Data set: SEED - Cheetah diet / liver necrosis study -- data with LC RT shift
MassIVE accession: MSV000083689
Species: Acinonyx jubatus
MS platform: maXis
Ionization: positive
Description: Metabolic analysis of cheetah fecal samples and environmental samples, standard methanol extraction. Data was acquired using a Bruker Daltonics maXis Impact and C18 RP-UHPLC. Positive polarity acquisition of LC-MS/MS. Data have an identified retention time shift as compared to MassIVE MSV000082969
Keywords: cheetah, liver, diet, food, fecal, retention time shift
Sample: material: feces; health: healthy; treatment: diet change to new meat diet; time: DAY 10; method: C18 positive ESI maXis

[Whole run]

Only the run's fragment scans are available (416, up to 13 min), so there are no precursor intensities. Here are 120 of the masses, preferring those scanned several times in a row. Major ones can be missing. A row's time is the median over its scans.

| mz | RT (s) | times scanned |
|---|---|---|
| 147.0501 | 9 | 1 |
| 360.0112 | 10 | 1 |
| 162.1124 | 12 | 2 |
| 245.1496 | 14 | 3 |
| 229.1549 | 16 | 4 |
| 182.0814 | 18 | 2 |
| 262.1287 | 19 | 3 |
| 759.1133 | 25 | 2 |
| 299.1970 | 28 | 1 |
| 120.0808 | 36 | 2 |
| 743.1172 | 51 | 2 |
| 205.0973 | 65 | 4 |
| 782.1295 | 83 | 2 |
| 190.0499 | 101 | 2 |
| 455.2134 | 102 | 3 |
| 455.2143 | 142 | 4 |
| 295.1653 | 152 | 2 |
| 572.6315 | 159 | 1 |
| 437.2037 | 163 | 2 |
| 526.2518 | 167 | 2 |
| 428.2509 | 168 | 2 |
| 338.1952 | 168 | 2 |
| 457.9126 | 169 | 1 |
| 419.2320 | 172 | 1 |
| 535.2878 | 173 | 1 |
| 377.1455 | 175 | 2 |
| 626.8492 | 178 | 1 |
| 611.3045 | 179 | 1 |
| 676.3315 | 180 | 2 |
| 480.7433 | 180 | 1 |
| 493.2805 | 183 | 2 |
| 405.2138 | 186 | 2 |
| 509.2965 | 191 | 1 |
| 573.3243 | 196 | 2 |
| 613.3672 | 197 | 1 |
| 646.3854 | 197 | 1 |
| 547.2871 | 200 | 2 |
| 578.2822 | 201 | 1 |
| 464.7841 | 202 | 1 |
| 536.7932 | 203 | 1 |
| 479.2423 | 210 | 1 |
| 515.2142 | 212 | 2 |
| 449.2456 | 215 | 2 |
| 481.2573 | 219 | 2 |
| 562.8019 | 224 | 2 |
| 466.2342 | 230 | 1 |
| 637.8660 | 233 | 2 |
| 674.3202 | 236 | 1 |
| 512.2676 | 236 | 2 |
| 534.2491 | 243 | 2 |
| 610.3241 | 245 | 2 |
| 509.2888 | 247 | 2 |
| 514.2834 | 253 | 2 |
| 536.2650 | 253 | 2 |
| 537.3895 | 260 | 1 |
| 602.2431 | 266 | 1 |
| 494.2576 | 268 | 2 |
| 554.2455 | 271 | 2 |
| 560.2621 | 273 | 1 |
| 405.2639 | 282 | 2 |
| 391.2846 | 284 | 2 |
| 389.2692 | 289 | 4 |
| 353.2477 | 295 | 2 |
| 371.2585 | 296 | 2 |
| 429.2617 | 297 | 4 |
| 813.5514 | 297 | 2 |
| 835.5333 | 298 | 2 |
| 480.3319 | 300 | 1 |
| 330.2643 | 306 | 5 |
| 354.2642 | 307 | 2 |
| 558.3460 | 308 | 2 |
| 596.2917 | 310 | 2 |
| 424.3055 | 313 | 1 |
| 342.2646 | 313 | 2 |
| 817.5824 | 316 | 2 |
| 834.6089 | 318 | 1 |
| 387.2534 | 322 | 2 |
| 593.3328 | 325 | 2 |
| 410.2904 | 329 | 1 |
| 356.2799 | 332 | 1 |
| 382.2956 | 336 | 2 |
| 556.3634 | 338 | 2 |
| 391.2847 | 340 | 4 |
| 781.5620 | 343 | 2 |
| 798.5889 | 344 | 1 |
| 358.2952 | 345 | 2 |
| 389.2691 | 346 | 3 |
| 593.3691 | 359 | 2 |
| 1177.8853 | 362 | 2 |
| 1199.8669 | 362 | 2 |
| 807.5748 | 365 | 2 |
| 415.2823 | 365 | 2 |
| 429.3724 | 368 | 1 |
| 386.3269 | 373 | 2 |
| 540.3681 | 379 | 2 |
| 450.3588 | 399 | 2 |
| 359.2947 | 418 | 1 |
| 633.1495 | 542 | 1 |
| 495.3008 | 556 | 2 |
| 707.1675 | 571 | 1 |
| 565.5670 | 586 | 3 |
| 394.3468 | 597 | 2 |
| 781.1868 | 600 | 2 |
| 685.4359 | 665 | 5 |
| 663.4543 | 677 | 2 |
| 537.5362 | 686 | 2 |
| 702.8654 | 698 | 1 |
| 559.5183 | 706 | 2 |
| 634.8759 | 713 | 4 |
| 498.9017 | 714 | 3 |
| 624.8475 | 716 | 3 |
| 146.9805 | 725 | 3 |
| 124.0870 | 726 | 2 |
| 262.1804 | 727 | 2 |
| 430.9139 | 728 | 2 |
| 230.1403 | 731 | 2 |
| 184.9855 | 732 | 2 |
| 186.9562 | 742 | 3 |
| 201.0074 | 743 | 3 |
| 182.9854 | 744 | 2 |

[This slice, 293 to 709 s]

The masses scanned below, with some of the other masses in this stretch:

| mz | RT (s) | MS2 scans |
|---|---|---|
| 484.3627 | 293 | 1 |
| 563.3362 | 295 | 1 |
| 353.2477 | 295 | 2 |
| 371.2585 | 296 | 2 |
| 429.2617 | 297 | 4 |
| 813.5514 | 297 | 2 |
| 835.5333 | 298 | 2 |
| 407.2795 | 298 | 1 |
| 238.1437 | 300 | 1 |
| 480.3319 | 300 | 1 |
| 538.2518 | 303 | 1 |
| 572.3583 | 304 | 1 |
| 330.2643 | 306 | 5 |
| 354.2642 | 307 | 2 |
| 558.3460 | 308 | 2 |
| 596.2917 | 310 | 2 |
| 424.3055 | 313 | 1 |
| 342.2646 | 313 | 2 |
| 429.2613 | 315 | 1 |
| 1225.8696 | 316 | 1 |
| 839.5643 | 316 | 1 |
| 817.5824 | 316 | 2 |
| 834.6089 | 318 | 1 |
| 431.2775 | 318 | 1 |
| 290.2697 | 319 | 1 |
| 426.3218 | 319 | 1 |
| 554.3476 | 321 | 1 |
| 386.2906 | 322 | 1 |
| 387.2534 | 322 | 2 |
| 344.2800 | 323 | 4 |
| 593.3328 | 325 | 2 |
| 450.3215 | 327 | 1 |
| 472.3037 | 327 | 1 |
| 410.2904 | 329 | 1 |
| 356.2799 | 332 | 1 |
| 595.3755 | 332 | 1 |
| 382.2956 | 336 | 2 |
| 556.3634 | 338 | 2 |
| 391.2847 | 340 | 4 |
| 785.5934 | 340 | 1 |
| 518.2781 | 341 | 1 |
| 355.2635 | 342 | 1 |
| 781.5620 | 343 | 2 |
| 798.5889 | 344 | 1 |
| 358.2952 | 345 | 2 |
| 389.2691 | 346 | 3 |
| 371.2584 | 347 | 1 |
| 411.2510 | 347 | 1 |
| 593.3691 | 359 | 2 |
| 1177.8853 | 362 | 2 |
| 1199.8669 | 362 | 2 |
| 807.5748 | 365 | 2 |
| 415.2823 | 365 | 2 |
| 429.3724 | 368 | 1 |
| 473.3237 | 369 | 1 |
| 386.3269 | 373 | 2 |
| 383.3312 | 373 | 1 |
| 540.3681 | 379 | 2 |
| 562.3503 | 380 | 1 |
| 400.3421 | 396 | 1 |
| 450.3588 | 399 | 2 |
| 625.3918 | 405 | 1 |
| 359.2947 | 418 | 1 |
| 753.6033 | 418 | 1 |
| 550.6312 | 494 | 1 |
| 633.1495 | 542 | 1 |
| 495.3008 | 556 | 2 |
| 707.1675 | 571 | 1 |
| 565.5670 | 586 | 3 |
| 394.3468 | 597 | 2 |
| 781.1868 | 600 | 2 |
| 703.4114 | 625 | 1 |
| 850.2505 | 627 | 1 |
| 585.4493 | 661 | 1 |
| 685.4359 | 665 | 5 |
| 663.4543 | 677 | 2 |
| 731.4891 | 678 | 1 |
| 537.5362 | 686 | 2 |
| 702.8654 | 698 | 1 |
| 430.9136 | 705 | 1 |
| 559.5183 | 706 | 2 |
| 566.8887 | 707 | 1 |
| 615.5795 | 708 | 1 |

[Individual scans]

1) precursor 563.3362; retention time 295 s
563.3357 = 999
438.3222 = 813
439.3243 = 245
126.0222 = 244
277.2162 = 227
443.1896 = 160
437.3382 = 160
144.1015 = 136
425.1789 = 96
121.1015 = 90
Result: Likely formula C27H50N2O8S ([M+H]+, ion C27H51N2O8S+). (p = 0.72).
Peak assignments: 121.1015 C9H13+ | 126.0222 C2H8NO3S+ | 144.1015 C7H14NO2+ | 277.2162 C18H29O2+ | 437.3382 C25H45N2O4+ | 438.3222 C25H44NO5+ | 563.3357 C27H51N2O8S+ precursor
Ranked candidates for C27H50N2O8S [M+H]+: C[N+](C)(C)CC(CC(=O)[O-])OC(=O)CCCCCCCC=CCCCCCCCC(=O)NCCS(=O)(=O)O (in silico): 0.22 | something else: 0.78

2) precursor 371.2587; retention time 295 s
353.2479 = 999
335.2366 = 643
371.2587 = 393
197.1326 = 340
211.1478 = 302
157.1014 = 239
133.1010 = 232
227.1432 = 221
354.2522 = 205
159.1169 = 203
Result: The ion is C24H35O3+. Possibly formed in the source. (p = 1.00).
Peak assignments: 133.1010 C10H13+ | 157.1014 C12H13+ | 159.1169 C12H15+ | 197.1326 C15H17+ | 211.1478 C16H19+ | 227.1432 C16H19O+ | 335.2366 C24H31O+ | 353.2479 C24H33O2+ | 371.2587 C24H35O3+ precursor

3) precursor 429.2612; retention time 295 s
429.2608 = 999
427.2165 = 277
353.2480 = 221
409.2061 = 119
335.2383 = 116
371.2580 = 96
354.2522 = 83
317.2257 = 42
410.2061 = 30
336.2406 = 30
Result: The ion is C24H38NaO5+.

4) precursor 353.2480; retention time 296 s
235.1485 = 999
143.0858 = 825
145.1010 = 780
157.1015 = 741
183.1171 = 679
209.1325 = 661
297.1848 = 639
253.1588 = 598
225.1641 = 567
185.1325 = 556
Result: The ion is C24H33O2+. (p = 1.00).
Peak assignments: 143.0858 C11H11+ | 145.1010 C11H13+ | 157.1015 C12H13+ | 183.1171 C14H15+ | 185.1325 C14H17+ | 209.1325 C16H17+ | 225.1641 C17H21+ | 235.1485 C18H19+ | 253.1588 C18H21O+ | 297.1848 C20H25O2+

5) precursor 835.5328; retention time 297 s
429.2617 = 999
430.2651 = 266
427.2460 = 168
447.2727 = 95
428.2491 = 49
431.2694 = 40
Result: The ion is C48H76NaO10+. (p = 0.97).
Peak assignments: 427.2460 C24H36NaO5+ | 429.2617 C24H38NaO5+

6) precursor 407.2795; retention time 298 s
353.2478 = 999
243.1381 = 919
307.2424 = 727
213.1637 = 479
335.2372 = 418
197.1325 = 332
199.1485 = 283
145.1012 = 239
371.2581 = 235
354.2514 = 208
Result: C24H38O5, seen as [M+H]+. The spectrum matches 3-alpha-7-beta-12-keto, CC(CCC(=O)O)C1CCC2C3C(O)CC4CC(O)CCC4(C)C3CC(=O)C12C (MSI level 2).
Peak assignments: 145.1012 C11H13+ | 197.1325 C15H17+ | 199.1485 C15H19+ | 213.1637 C16H21+ | 307.2424 C23H31+ | 335.2372 C24H31O+ | 353.2478 C24H33O2+ | 371.2581 C24H35O3+

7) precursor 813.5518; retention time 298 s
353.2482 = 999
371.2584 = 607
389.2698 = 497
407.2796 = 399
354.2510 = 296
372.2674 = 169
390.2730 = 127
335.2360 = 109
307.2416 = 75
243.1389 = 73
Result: Comes out with scan 6, and together they fit one molecule, C24H38O5, as [M+H]+ there and [2M+H]+ here. So this ion is probably C48H77O10+.
Peak assignments: 243.1389 C16H19O2+ | 307.2416 C23H31+ | 335.2360 C24H31O+ | 353.2482 C24H33O2+ | 371.2584 C24H35O3+ | 389.2698 C24H37O4+ | 407.2796 C24H39O5+

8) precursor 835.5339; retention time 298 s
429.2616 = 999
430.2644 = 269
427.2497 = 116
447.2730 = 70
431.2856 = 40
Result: Comes out with scan 6, and the two masses fit one molecule, C24H38O5, as [M+H]+ there and [2M+Na]+ here. So this ion is probably C48H76NaO10+.
Peak assignments: 429.2616 C24H38NaO5+

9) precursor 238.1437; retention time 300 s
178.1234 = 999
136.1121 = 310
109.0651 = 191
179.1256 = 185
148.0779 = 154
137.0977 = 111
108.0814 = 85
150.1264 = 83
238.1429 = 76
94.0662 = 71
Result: Likely formula C13H19NO3 ([M+H]+, ion C13H20NO3+). (p = 0.85).
Peak assignments: 108.0814 C7H10N+ | 109.0651 C7H9O+ | 136.1121 C9H14N+ | 178.1234 C11H16NO+ | 238.1429 C13H20NO3+ precursor

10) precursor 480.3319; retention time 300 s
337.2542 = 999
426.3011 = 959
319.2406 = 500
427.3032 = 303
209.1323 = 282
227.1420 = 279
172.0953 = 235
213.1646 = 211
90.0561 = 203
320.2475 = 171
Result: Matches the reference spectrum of Ala-CA. Formula C27H45NO6, ion [M+H]+, structure CC(NC(=O)CCC(C)C1CCC2C3C(O)CC4CC(O)CCC4(C)C3CC(O)C12C)C(=O)O.
Peak assignments: 209.1323 C16H17+ | 213.1646 C16H21+ | 426.3011 C27H40NO3+

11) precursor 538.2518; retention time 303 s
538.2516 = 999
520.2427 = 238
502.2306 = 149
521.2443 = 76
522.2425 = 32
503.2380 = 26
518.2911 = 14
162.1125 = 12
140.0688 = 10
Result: Losses from the precursor: 2 H2O to 502.2306. By mass alone: 162.1125 C7H16NO3+. No confident formula. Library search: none.

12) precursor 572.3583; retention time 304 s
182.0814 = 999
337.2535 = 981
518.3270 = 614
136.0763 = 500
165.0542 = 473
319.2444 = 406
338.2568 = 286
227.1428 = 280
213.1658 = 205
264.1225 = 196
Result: Putatively Tyr-CA (C33H49NO7, [M+H]+): CC(CCC(=O)NC(Cc1ccc(O)cc1)C(=O)O)C1CCC2C3C(O)CC4CC(O)CCC4(C)C3CC(O)C12C.
Peak assignments: 136.0763 C8H10NO+ tyrosine immonium | 165.0542 C9H9O3+ (piece *C(Cc1ccc(O)cc1)C(=O)O) | 182.0814 C9H12NO3+ (piece *NC(Cc1ccc(O)cc1)C(=O)O) | 227.1428 C16H19O+ | 264.1225 C14H18NO4+ (piece *C(C)CCC(=O)NC(Cc1ccc(O)cc1)C(=O)O) | 337.2535 C24H33O+ | 518.3270 C33H44NO4+

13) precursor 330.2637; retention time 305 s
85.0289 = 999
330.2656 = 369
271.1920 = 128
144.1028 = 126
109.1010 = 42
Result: Lipid: CAR 11:0 (C18H35NO4, [M+H]+).
Peak assignments: 85.0289 C4H5O2+ | 109.1010 C8H13+ | 144.1028 C7H14NO2+ | 330.2656 C18H36NO4+ precursor

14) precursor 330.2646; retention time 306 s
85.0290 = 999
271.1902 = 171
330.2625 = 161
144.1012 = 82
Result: [M+H]+ of CAR 11:0, C18H35NO4 (rule-based lipid annotation).
Peak assignments: 85.0290 C4H5O2+ | 144.1012 C7H14NO2+ | 271.1902 C15H27O4+ | 330.2625 C18H36NO4+ precursor

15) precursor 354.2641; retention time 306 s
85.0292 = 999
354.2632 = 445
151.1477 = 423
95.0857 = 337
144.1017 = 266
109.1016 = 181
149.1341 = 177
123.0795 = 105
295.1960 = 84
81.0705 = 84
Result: Likely formula C20H35NO4 ([M+H]+, ion C20H36NO4+). (p = 0.80).
Peak assignments: 81.0705 C6H9+ | 85.0292 C4H5O2+ | 95.0857 C7H11+ | 109.1016 C8H13+ | 123.0795 C8H11O+ | 144.1017 C7H14NO2+ | 151.1477 C11H19+ | 354.2632 C20H36NO4+ precursor

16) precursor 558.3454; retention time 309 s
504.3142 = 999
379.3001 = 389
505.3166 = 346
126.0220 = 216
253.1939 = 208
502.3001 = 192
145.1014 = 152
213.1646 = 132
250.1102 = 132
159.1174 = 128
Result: Tentatively CC(CCCC(C)C1CCC2C3C(O)CC4CC(O)CCC4(C)C3CC(O)C12C)C(=O)NCCS(=O)(=O)O or a related isomer (C29H51NO7S, [M+H]+). (p = 0.51).
Peak assignments: 126.0220 C2H8NO3S+ | 145.1014 C11H13+ | 159.1174 C12H15+ | 213.1646 C16H21+ | 250.1102 C10H20NO4S+ | 379.3001 C27H39O+ | 504.3142 C29H46NO4S+
Ranked candidates for C29H51NO7S [M+H]+: CC(CCCC(C)C1CCC2C3C(O)CC4CC(O)CCC4(C)C3CC(O)C12C)C(=O)NCCS(=O)(=O)O: 0.27 | CC(CCCC(C)C1C(O)CC2C3C(O)CC4CC(O)CCC4(C)C3CCC21C)C(=O)NCCS(=O)(=O)O (in silico): 0.06 | CC(CCCC(C)C1CCC2C3C(O)CC4CC(O)CC(O)C4(C)C3CCC12C)C(=O)NCCS(=O)(=O)O: 0.05 | something else: 0.62

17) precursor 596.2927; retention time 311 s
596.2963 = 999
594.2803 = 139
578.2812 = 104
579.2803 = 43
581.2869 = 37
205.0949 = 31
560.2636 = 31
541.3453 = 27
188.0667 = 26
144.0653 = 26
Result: Losses from the precursor: H2O to 578.2812. By mass alone: 144.0653 C6H10NO3+. No confident formula. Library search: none.

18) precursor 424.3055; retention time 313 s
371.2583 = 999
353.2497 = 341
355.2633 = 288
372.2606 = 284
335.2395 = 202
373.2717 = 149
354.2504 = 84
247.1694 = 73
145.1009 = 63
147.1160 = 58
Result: The ion is C24H42NO5+. A better scan would help confirm this.

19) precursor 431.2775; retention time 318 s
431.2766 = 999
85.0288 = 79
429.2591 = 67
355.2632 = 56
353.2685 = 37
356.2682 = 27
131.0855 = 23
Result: The ion is C24H40NaO5+. (p = 0.92).
Peak assignments: 85.0288 C4H5O2+ | 131.0855 C10H11+ | 353.2685 C21H37O4+ | 355.2632 C24H35O2+ | 431.2766 C24H40NaO5+ precursor

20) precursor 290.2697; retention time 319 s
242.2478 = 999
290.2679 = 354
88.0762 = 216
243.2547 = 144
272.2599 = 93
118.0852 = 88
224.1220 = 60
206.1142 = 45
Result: Tentative composition C16H36NO3+. (p = 0.50).
Peak assignments: 88.0762 C4H10NO+ | 242.2478 C15H32NO+ | 290.2679 C16H36NO3+ precursor
Ranked candidates for C16H36NO3 [M]+: dodecyl-hydroxy-bis(2-hydroxyethyl)azanium, CCCCCCCCCCCC[N+](O)(CCO)CCO: 0.43 | something else: 0.57

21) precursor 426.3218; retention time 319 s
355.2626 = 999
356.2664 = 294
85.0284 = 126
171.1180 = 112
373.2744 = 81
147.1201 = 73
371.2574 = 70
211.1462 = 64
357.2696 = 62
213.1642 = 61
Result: Likely cholic acid, CC(CCC(=O)O)C1CCC2C3C(O)CC4CC(O)CCC4(C)C3CC(O)C12C or a close isomer (C24H40O5, [M+NH4]+). (p = 0.74).
Peak assignments: 85.0284 C4H5O2+ | 213.1642 C16H21+ | 355.2626 C24H35O2+ | 373.2744 C24H37O3+
Ranked candidates for C24H40O5 [M+NH4]+: cholic acid, CC(CCC(=O)O)C1CCC2C3C(O)CC4CC(O)CCC4(C)C3CC(O)C12C: 0.14 | CC(CCC(=O)O)C1CC(O)C2C3CCC4CC(O)CCC4(C)C3C(O)CC12C: 0.08 | 1beta,3alpha,7alpha-Trihydroxy-5beta-cholan-24-oic Acid, CC(CCC(=O)O)C1CCC2C3C(O)CC4CC(O)CC(O)C4(C)C3CCC12C: 0.07 | avicholic acid, CC(CCC(=O)O)C1C(O)CC2C3C(O)CC4CC(O)CCC4(C)C3CCC21C: 0.05 | CC(CCC(=O)O)C1CCC2C3C(O)CC4CCC(O)CC4(C)C3CC(O)C12C: 0.05 | something else: 0.61

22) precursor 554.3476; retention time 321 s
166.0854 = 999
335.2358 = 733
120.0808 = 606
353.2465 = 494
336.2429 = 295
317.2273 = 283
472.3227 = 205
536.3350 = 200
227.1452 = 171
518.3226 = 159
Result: Likely formula C33H47NO6 ([M+H]+, ion C33H48NO6+). (p = 0.85). Likely class: Steroids and steroid derivatives.
Peak assignments: 120.0808 C8H10N+ | 166.0854 C9H12NO2+ | 317.2273 C24H29+ | 353.2465 C24H33O2+ | 472.3227 C32H42NO2+
Ranked candidates for C33H47NO6 [M+H]+: CC(CCC(=O)NC(Cc1ccccc1)C(=O)O)C1CCC2C3C(=O)CC4CC(O)CCC4(C)C3CC(O)C12C (in silico): 0.20 | something else: 0.80

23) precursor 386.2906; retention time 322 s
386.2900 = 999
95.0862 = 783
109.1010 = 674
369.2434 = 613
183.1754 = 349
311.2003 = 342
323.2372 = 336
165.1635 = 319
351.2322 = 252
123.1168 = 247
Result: Likely formula C21H39NO5 ([M+H]+, ion C21H40NO5+). A better scan would help confirm this. (p = 0.79).
Peak assignments: 95.0862 C7H11+ | 109.1010 C8H13+ | 123.1168 C9H15+ | 165.1635 C12H21+ | 183.1754 C12H23O+ | 386.2900 C21H40NO5+ precursor

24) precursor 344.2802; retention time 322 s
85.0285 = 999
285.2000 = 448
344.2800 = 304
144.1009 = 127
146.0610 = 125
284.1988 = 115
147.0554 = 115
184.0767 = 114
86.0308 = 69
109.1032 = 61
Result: The ion is C19H38NO4+. (p = 1.00). Likely class: Fatty Acyls.
Peak assignments: 85.0285 C4H5O2+ | 344.2800 C19H38NO4+ precursor

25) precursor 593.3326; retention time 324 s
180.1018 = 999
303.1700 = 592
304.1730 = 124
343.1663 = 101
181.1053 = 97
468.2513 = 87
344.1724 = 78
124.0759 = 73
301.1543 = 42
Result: Tentatively Urobilinogen, CCC1=C(C)C(Cc2[nH]c(Cc3[nH]c(CC4NC(=O)C(C)=C4CC)c(C)c3CCC(=O)O)c(CCC(=O)O)c2C)NC1=O (C33H44N4O6, [M+H]+). (p = 0.65).
Peak assignments: 124.0759 C7H10NO+ | 180.1018 C10H14NO2+ | 301.1543 C17H21N2O3+ | 303.1700 C17H23N2O3+ | 343.1663 C19H23N2O4+
Ranked candidates for C33H44N4O6 [M+H]+: Urobilinogen, CCC1=C(C)C(Cc2[nH]c(Cc3[nH]c(CC4NC(=O)C(C)=C4CC)c(C)c3CCC(=O)O)c(CCC(=O)O)c2C)NC1=O: 0.65 | CCC1=C(C)C(Cc2[nH]c(Cc3[nH]c(CC4NC(=O)C(CC)=C4C)c(C)c3CCC(=O)O)c(CCC(=O)O)c2C)NC1=O: 0.06 | something else: 0.29

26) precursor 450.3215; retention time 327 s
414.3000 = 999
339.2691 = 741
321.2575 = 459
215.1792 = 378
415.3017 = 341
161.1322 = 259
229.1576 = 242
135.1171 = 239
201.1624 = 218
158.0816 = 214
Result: [M+H]+ of C26H43NO5, probably Glycoursodeoxycholic acid, CC(CCC(=O)NCC(=O)O)C1CCC2C3C(O)CC4CC(O)CCC4(C)C3CCC12C. (p = 0.81).
Peak assignments: 135.1171 C10H15+ | 158.0816 C7H12NO3+ (piece *C(C)CCC(=O)NCC(=O)O) | 161.1322 C12H17+ | 215.1792 C16H23+ | 321.2575 C24H33+ | 339.2691 C24H35O+ | 414.3000 C26H40NO3+
Ranked candidates for C26H43NO5 [M+H]+: Glycoursodeoxycholic acid, CC(CCC(=O)NCC(=O)O)C1CCC2C3C(O)CC4CC(O)CCC4(C)C3CCC12C: 0.81 | glycodeoxycholic acid, CC(CCC(=O)NCC(=O)O)C1CCC2C3CCC4CC(O)CCC4(C)C3CC(O)C12C: 0.03 | something else: 0.16

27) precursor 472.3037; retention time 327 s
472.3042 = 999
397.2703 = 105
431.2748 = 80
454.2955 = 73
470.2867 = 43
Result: Elutes with scan 26, and together they fit one molecule, C26H43NO5, as [M+H]+ there and [M+Na]+ here. Going by this scan only: Likely glycodeoxycholic acid, CC(CCC(=O)NCC(=O)O)C1CCC2C3CCC4CC(O)CCC4(C)C3CC(O)C12C or a close isomer (C26H43NO5, [M+Na]+).

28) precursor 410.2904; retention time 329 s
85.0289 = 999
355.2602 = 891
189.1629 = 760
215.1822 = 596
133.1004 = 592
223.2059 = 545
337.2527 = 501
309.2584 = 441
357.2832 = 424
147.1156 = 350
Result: Tentative composition C23H40NO5+.

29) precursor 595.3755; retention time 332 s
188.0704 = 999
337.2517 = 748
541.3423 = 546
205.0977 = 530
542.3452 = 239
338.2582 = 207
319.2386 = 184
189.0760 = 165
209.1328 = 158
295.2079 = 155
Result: [M+H]+ of Trp-CA (C35H50N2O6); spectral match. CC(CCC(=O)NC(Cc1c[nH]c2ccccc12)C(=O)O)C1CCC2C3C(O)CC4CC(O)CCC4(C)C3CC(O)C12C.
Peak assignments: 188.0704 C11H10NO2+ (piece *C(Cc1c[nH]c2ccccc12)C(=O)O) | 205.0977 C11H13N2O2+ (piece *NC(Cc1c[nH]c2ccccc12)C(=O)O) | 209.1328 C16H17+ | 337.2517 C24H33O+ | 541.3423 C35H45N2O3+

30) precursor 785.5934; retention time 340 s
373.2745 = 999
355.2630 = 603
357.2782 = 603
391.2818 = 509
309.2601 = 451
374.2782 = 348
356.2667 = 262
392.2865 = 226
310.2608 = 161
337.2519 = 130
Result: Tentative composition C48H81O8+. (p = 0.58).
Peak assignments: 337.2519 C24H33O+ | 355.2630 C24H35O2+ | 357.2782 C24H37O2+ | 373.2745 C24H37O3+

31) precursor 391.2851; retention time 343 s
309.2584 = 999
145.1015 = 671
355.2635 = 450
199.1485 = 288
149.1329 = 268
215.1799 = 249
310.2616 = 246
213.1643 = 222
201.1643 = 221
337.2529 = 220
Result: Neutral formula C24H38O4 ([M+H]+); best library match 12-Ketolithocholic acid, SMILES CC(CCC(=O)O)C1CCC2C3CCC4CC(O)CCC4(C)C3CC(=O)C12C.
Peak assignments: 145.1015 C11H13+ | 149.1329 C11H17+ | 199.1485 C15H19+ | 201.1643 C15H21+ | 213.1643 C16H21+ | 215.1799 C16H23+ | 309.2584 C23H33+ | 337.2529 C24H33O+ | 355.2635 C24H35O2+

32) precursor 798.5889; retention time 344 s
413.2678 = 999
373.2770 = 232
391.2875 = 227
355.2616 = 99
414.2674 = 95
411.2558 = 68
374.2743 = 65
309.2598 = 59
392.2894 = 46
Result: Elutes with scan 31, and the two masses fit one molecule, C24H38O4, as [M+H]+ there and [2M+NH4]+ here. That would make the ion C48H80NO8+.
Peak assignments: 373.2770 C27H35N+• | 391.2875 C27H37NO+• | 413.2678 C26H37O4+

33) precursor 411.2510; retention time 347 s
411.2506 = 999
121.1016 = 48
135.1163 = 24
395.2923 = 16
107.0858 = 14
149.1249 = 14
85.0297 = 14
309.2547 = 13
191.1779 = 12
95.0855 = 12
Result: Tentative composition C24H36NaO4+. (p = 0.77).
Peak assignments: 95.0855 C7H11+ | 107.0858 C8H11+ | 121.1016 C9H13+ | 135.1163 C10H15+ | 411.2506 C24H36NaO4+ precursor
Ranked candidates for C24H36O4 [M+Na]+: 7alpha-hydroxy-3-oxochol-4-en-24-oate, CC(CCC(=O)O)C1CCC2C3C(O)CC4=CC(=O)CCC4(C)C3CCC12C: 0.12 | something else: 0.88

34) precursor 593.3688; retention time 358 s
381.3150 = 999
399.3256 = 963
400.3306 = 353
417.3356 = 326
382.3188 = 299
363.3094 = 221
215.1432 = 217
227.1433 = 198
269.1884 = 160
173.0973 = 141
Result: Likely formula C33H52O9 ([M+H]+, ion C33H53O9+). (p = 0.74).
Peak assignments: 215.1432 C15H19O+ | 227.1433 C16H19O+ | 381.3150 C27H41O+ | 399.3256 C27H43O2+ | 417.3356 C27H45O3+

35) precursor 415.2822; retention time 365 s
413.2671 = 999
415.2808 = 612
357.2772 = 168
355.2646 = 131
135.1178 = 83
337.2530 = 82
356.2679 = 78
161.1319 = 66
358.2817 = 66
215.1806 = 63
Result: The ion is C24H40NaO4+. Possibly formed in the source.

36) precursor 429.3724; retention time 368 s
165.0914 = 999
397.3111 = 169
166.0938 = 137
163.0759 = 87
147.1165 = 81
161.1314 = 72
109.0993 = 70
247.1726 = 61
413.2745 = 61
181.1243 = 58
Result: Tentative composition C29H49O2+. A better scan would help confirm this. (p = 0.78).
Peak assignments: 147.1165 C11H15+ | 163.0759 C10H11O2+ | 165.0914 C10H13O2+

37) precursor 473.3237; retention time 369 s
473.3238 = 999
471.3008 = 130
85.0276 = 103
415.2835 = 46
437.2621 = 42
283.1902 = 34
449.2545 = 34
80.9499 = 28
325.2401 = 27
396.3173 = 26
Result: The ion is C27H46NaO5+. A better scan would help confirm this.

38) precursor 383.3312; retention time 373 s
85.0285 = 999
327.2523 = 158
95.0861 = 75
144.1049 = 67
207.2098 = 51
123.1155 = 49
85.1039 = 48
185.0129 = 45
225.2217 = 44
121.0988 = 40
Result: The ion is C27H43O+. A better scan would help confirm this. Some main peaks are unassigned, so the spectrum may be mixed.

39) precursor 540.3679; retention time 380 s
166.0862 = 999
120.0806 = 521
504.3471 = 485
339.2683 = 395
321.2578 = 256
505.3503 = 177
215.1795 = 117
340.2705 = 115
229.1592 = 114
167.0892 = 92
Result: Phe-DCA, C33H49NO5, [M+H]+, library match (level 2). SMILES CC(CCC(=O)NC(Cc1ccccc1)C(=O)O)C1CCC2C3CCC4CC(O)CCC4(C)C3CC(O)C12C The isomer Phenylalanine conjugated chenodeoxycholic acid (CC(CCC(=O)NC(Cc1ccccc1)C(=O)O)C1CCC2C3C(O)CC4CC(O)CCC4(C)C3CCC12C) fits about as well.
Peak assignments: 120.0806 C8H10N+ | 166.0862 C9H12NO2+ | 215.1795 C16H23+ | 229.1592 C16H21O+ | 321.2578 C24H33+ | 339.2683 C24H35O+ | 504.3471 C33H46NO3+

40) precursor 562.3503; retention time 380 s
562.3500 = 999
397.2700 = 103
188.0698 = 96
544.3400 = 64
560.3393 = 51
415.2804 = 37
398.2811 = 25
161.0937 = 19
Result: Comes out with scan 39, and the two masses fit one molecule, C33H49NO5, as [M+H]+ there and [M+Na]+ here. The ion is then C33H49NNaO5+.
Peak assignments: 161.0937 C9H14NaO+ | 188.0698 C11H10NO2+ | 398.2811 C27H37NNa+ | 544.3400 C33H47NNaO4+ | 562.3500 C33H49NNaO5+ precursor

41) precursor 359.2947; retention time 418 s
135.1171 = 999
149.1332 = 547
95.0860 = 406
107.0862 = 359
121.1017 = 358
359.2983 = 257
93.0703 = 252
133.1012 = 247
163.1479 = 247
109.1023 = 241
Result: Tentatively Lithocholic acid, CC(CCC(=O)O)C1CCC2C3CCC4CC(O)CCC4(C)C3CCC12C (C24H40O3, [M+H-H2O]+). (p = 0.59). Likely class: Steroids and steroid derivatives.
Peak assignments: 93.0703 C7H9+ | 95.0860 C7H11+ | 107.0862 C8H11+ | 121.1017 C9H13+ | 133.1012 C10H13+ | 135.1171 C10H15+ | 149.1332 C11H17+ | 163.1479 C12H19+ | 359.2983 C24H39O2+ precursor
Ranked candidates for C24H40O3 [M+H-H2O]+: Lithocholic acid, CC(CCC(=O)O)C1CCC2C3CCC4CC(O)CCC4(C)C3CCC12C: 0.59 | CC(CCC(=O)O)C1CCC2C3CCC4CCCC(O)C4(C)C3CCC12C: 0.04 | 7alpha-Hydroxy-5beta-cholan-24-oic Acid, CC(CCC(=O)O)C1CCC2C3C(O)CC4CCCCC4(C)C3CCC12C: 0.03 | something else: 0.34

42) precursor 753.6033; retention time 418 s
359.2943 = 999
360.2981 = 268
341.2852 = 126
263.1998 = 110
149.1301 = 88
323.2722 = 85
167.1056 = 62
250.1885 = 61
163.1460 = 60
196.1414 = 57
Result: Elutes with scan 41, and the two masses fit one molecule, C24H40O3, as [M+H-H2O]+ there and [2M+H]+ here. Going by this scan only: No confident formula. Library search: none.

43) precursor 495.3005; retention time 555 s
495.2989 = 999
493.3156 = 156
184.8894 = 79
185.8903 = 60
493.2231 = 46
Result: Tentative composition C33H39N2O2+. A better scan would help confirm this.

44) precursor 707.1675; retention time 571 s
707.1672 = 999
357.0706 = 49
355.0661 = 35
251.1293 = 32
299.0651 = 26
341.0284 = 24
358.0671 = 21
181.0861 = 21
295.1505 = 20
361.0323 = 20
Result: Reads as siloxane background ion. A better scan would help confirm this. (p = 0.93)

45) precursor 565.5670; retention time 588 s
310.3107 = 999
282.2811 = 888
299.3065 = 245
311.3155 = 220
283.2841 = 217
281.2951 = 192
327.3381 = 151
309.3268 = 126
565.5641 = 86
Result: Tentative composition C36H73N2O2+. This spectrum alone may not be enough to confirm it. (p = 0.83).
Peak assignments: 281.2951 C18H37N2+ | 299.3065 C18H39N2O+ | 309.3268 C20H41N2+ | 310.3107 C20H40NO+ | 327.3381 C20H43N2O+ | 565.5641 C36H73N2O2+ precursor
Ranked candidates for C36H72N2O2 [M+H]+: N-[2-(hexadecanoylamino)ethyl]octadecanamide, CCCCCCCCCCCCCCCCCC(=O)NCCNC(=O)CCCCCCCCCCCCCCC: 0.11 | CCCCCCCCCCCCCCCC(=O)NCCN(CC)C(=O)CCCCCCCCCCCCCCC (in silico): 0.05 | something else: 0.84

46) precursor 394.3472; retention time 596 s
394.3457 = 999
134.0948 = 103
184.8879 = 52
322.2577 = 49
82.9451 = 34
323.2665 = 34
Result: The ion is C28H44N+. A better scan would help confirm this.

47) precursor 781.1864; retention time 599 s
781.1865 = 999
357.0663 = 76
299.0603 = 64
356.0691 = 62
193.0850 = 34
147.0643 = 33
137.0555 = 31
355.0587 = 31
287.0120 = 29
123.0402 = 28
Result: Reads as siloxane background ion. A better scan would help confirm this. (p = 0.93)

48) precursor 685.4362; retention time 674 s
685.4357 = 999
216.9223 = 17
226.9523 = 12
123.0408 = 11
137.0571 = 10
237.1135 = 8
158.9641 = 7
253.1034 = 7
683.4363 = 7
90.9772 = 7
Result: The ion is C42H63NaO4P+. This ion alone may not settle the call.

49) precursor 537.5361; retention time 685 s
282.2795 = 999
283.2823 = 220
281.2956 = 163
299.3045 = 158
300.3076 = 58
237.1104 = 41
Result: Likely formula C34H68N2O2 ([M+H]+, ion C34H69N2O2+). A better scan would help confirm this. (p = 0.73).
Peak assignments: 281.2956 C18H37N2+ | 282.2795 C18H36NO+
Ranked candidates for C34H68N2O2 [M+H]+: N-[2-(hexadecanoylamino)ethyl]hexadecanamide, CCCCCCCCCCCCCCCC(=O)NCCNC(=O)CCCCCCCCCCCCCCC: 0.32 | 2-hexyl-N-[2-(2-hexyldecanoylamino)ethyl]decanamide, CCCCCCCCC(CCCCCC)C(=O)NCCNC(=O)C(CCCCCC)CCCCCCCC: 0.05 | something else: 0.63

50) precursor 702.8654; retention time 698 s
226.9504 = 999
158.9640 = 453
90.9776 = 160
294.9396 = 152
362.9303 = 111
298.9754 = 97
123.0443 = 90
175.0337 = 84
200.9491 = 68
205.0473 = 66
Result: Ranked ion formulas (unconfirmed): C14H15BrCl2N2NaO20+ 0.73. The first would be C14H15BrCl2N2O20 as [M+Na]+. Assuming C14H15BrCl2N2NaO20+: assigned ions: 205.0473 C9H10NaO4+, 123.0443 C7H7O2+. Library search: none.

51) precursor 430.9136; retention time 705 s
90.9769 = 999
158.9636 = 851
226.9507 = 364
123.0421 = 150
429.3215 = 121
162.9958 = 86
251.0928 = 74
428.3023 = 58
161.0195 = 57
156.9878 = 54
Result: Reads as salt cluster ion. (p = 0.84)

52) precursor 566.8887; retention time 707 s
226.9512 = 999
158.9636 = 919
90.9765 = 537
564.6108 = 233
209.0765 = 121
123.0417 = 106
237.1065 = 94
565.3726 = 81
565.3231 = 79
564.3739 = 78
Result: Reads as salt cluster ion. (p = 0.80)

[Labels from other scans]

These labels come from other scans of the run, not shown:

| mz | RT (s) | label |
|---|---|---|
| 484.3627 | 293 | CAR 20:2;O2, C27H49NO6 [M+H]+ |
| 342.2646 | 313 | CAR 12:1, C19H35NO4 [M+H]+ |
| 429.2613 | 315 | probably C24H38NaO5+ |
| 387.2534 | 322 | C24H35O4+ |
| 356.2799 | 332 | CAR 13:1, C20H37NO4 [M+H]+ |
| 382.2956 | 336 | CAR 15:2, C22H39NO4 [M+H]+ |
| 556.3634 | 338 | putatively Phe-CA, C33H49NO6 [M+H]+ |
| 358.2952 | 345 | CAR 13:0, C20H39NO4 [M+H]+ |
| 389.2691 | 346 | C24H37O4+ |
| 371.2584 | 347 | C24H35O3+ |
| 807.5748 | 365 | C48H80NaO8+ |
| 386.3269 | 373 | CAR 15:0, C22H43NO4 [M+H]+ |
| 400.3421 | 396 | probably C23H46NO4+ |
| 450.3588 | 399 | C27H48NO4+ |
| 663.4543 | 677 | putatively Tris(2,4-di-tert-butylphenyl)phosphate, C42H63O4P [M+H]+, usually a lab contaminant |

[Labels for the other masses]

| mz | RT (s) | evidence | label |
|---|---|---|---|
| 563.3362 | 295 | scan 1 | probably C27H50N2O8S [M+H]+ |
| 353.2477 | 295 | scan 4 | C24H33O2+ |
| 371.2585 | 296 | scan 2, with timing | probably [M+H-2H2O]+ of the molecule that gives 407.2795 (putatively 3-alpha-7-beta-12-keto) |
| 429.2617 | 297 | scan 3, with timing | probably [M+Na]+ of the molecule that gives 407.2795 (putatively 3-alpha-7-beta-12-keto) |
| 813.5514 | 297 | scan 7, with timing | probably [2M+H]+ of the molecule that gives 407.2795 (putatively 3-alpha-7-beta-12-keto) |
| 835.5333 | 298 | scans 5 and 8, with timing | probably [2M+Na]+ of the molecule that gives 407.2795 (putatively 3-alpha-7-beta-12-keto) |
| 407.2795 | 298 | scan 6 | putatively 3-alpha-7-beta-12-keto, C24H38O5 [M+H]+ |
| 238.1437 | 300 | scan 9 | probably C13H19NO3 [M+H]+ |
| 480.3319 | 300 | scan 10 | putatively Ala-CA, C27H45NO6 [M+H]+ |
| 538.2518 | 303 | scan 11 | no label |
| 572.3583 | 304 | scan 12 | putatively Tyr-CA, C33H49NO7 [M+H]+ |
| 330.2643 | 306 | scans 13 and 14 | CAR 11:0, C18H35NO4 [M+H]+ |
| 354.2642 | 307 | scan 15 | probably C20H35NO4 [M+H]+ |
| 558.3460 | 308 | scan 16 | tentatively CC(CCCC(C)C1CCC2C3C(O)CC4CC(O)CCC4(C)C3CC(O)C12C)C(=O)NCCS(=O)(=O)O or an isomer, C29H51NO7S [M+H]+ |
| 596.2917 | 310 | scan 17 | no label |
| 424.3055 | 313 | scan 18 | probably C24H42NO5+ |
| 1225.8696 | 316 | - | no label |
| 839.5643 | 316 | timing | probably [2M+Na]+ of the molecule that gives 426.3218 (likely cholic acid or an isomer) |
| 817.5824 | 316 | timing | probably [2M+H]+ of the molecule that gives 426.3218 (likely cholic acid or an isomer) |
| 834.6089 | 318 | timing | probably [2M+NH4]+ of the molecule that gives 426.3218 (likely cholic acid or an isomer) |
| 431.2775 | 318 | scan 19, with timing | probably [M+Na]+ of the molecule that gives 426.3218 (likely cholic acid or an isomer) |
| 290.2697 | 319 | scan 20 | tentatively C16H36NO3+ |
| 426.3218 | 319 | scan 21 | likely cholic acid or an isomer, C24H40O5 [M+NH4]+ |
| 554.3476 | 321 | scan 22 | probably C33H47NO6 [M+H]+ |
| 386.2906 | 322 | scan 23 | probably C21H39NO5 [M+H]+ |
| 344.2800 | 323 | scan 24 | C19H38NO4+ |
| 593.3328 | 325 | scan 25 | tentatively Urobilinogen, C33H44N4O6 [M+H]+ |
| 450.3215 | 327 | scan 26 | likely Glycoursodeoxycholic acid, C26H43NO5 [M+H]+ |
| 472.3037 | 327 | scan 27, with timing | likely glycodeoxycholic acid or an isomer, C26H43NO5 [M+Na]+, though it may just be [M+Na]+ of the molecule that gives 450.3215 (likely Glycoursodeoxycholic acid) |
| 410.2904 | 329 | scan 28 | tentatively C23H40NO5+ |
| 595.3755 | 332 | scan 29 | putatively Trp-CA, C35H50N2O6 [M+H]+ |
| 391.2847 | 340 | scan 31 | putatively 12-Ketolithocholic acid, C24H38O4 [M+H]+ |
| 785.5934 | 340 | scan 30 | tentatively C48H81O8+ |
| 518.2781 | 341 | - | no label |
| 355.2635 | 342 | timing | probably [M+H-2H2O]+ of the molecule that gives 391.2847 (putatively 12-Ketolithocholic acid) |
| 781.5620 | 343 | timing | probably [2M+H]+ of the molecule that gives 391.2847 (putatively 12-Ketolithocholic acid) |
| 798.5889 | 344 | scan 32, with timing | probably [2M+NH4]+ of the molecule that gives 391.2847 (putatively 12-Ketolithocholic acid) |
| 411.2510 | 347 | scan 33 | tentatively C24H36NaO4+ |
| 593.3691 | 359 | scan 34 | probably C33H52O9 [M+H]+ |
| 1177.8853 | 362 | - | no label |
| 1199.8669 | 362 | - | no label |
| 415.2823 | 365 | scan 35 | probably C24H40NaO4+ |
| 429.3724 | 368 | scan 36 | tentatively C29H49O2+ |
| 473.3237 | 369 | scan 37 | probably C27H46NaO5+ |
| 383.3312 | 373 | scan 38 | probably C27H43O+ (the spectrum may be mixed) |
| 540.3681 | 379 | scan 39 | putatively Phe-DCA or an isomer, C33H49NO5 [M+H]+ |
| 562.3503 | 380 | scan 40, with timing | probably [M+Na]+ of the molecule that gives 540.3681 (putatively Phe-DCA or an isomer) |
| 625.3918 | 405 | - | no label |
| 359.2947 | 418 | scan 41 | tentatively Lithocholic acid, C24H40O3 [M+H-H2O]+ |
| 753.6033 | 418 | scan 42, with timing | probably [2M+H]+ of the molecule that gives 359.2947 (tentatively Lithocholic acid) |
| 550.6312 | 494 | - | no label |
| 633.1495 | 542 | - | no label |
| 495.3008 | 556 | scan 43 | tentatively C33H39N2O2+ |
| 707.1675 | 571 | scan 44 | probably a siloxane background ion |
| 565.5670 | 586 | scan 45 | tentatively C36H73N2O2+ |
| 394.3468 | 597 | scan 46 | probably C28H44N+ |
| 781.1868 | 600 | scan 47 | probably a siloxane background ion |
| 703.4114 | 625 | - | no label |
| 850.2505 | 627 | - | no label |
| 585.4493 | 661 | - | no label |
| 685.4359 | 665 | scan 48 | probably C42H63NaO4P+ |
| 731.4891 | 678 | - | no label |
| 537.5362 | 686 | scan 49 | probably C34H68N2O2 [M+H]+ |
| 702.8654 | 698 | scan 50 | no label |
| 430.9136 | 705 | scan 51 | probably a salt cluster ion |
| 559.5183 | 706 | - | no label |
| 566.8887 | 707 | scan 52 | probably a salt cluster ion |
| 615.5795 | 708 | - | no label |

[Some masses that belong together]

- At 298 s, 5 masses probably come from one molecule, putatively 3-alpha-7-beta-12-keto (C24H38O5): 407.2795 [M+H]+, 429.2617 [M+Na]+, 371.2585 [M+H-2H2O]+, 813.5514 [2M+H]+ and 835.5333 [2M+Na]+.
- At 319 s, 5 masses probably come from one molecule, likely cholic acid or an isomer (C24H40O5): 426.3218 [M+NH4]+, 431.2775 [M+Na]+, 817.5824 [2M+H]+, 839.5643 [2M+Na]+ and 834.6089 [2M+NH4]+.
- At 340 s, 4 masses probably come from one molecule, putatively 12-Ketolithocholic acid (C24H38O4): 391.2847 [M+H]+, 355.2635 [M+H-2H2O]+, 781.5620 [2M+H]+ and 798.5889 [2M+NH4]+.
- At 379 s, 2 masses probably come from one molecule, putatively Phe-DCA or an isomer (C33H49NO5): 540.3681 [M+H]+ and 562.3503 [M+Na]+.
- At 418 s, 2 masses probably come from one molecule, tentatively Lithocholic acid (C24H40O3): 359.2947 [M+H-H2O]+ and 753.6033 [2M+H]+.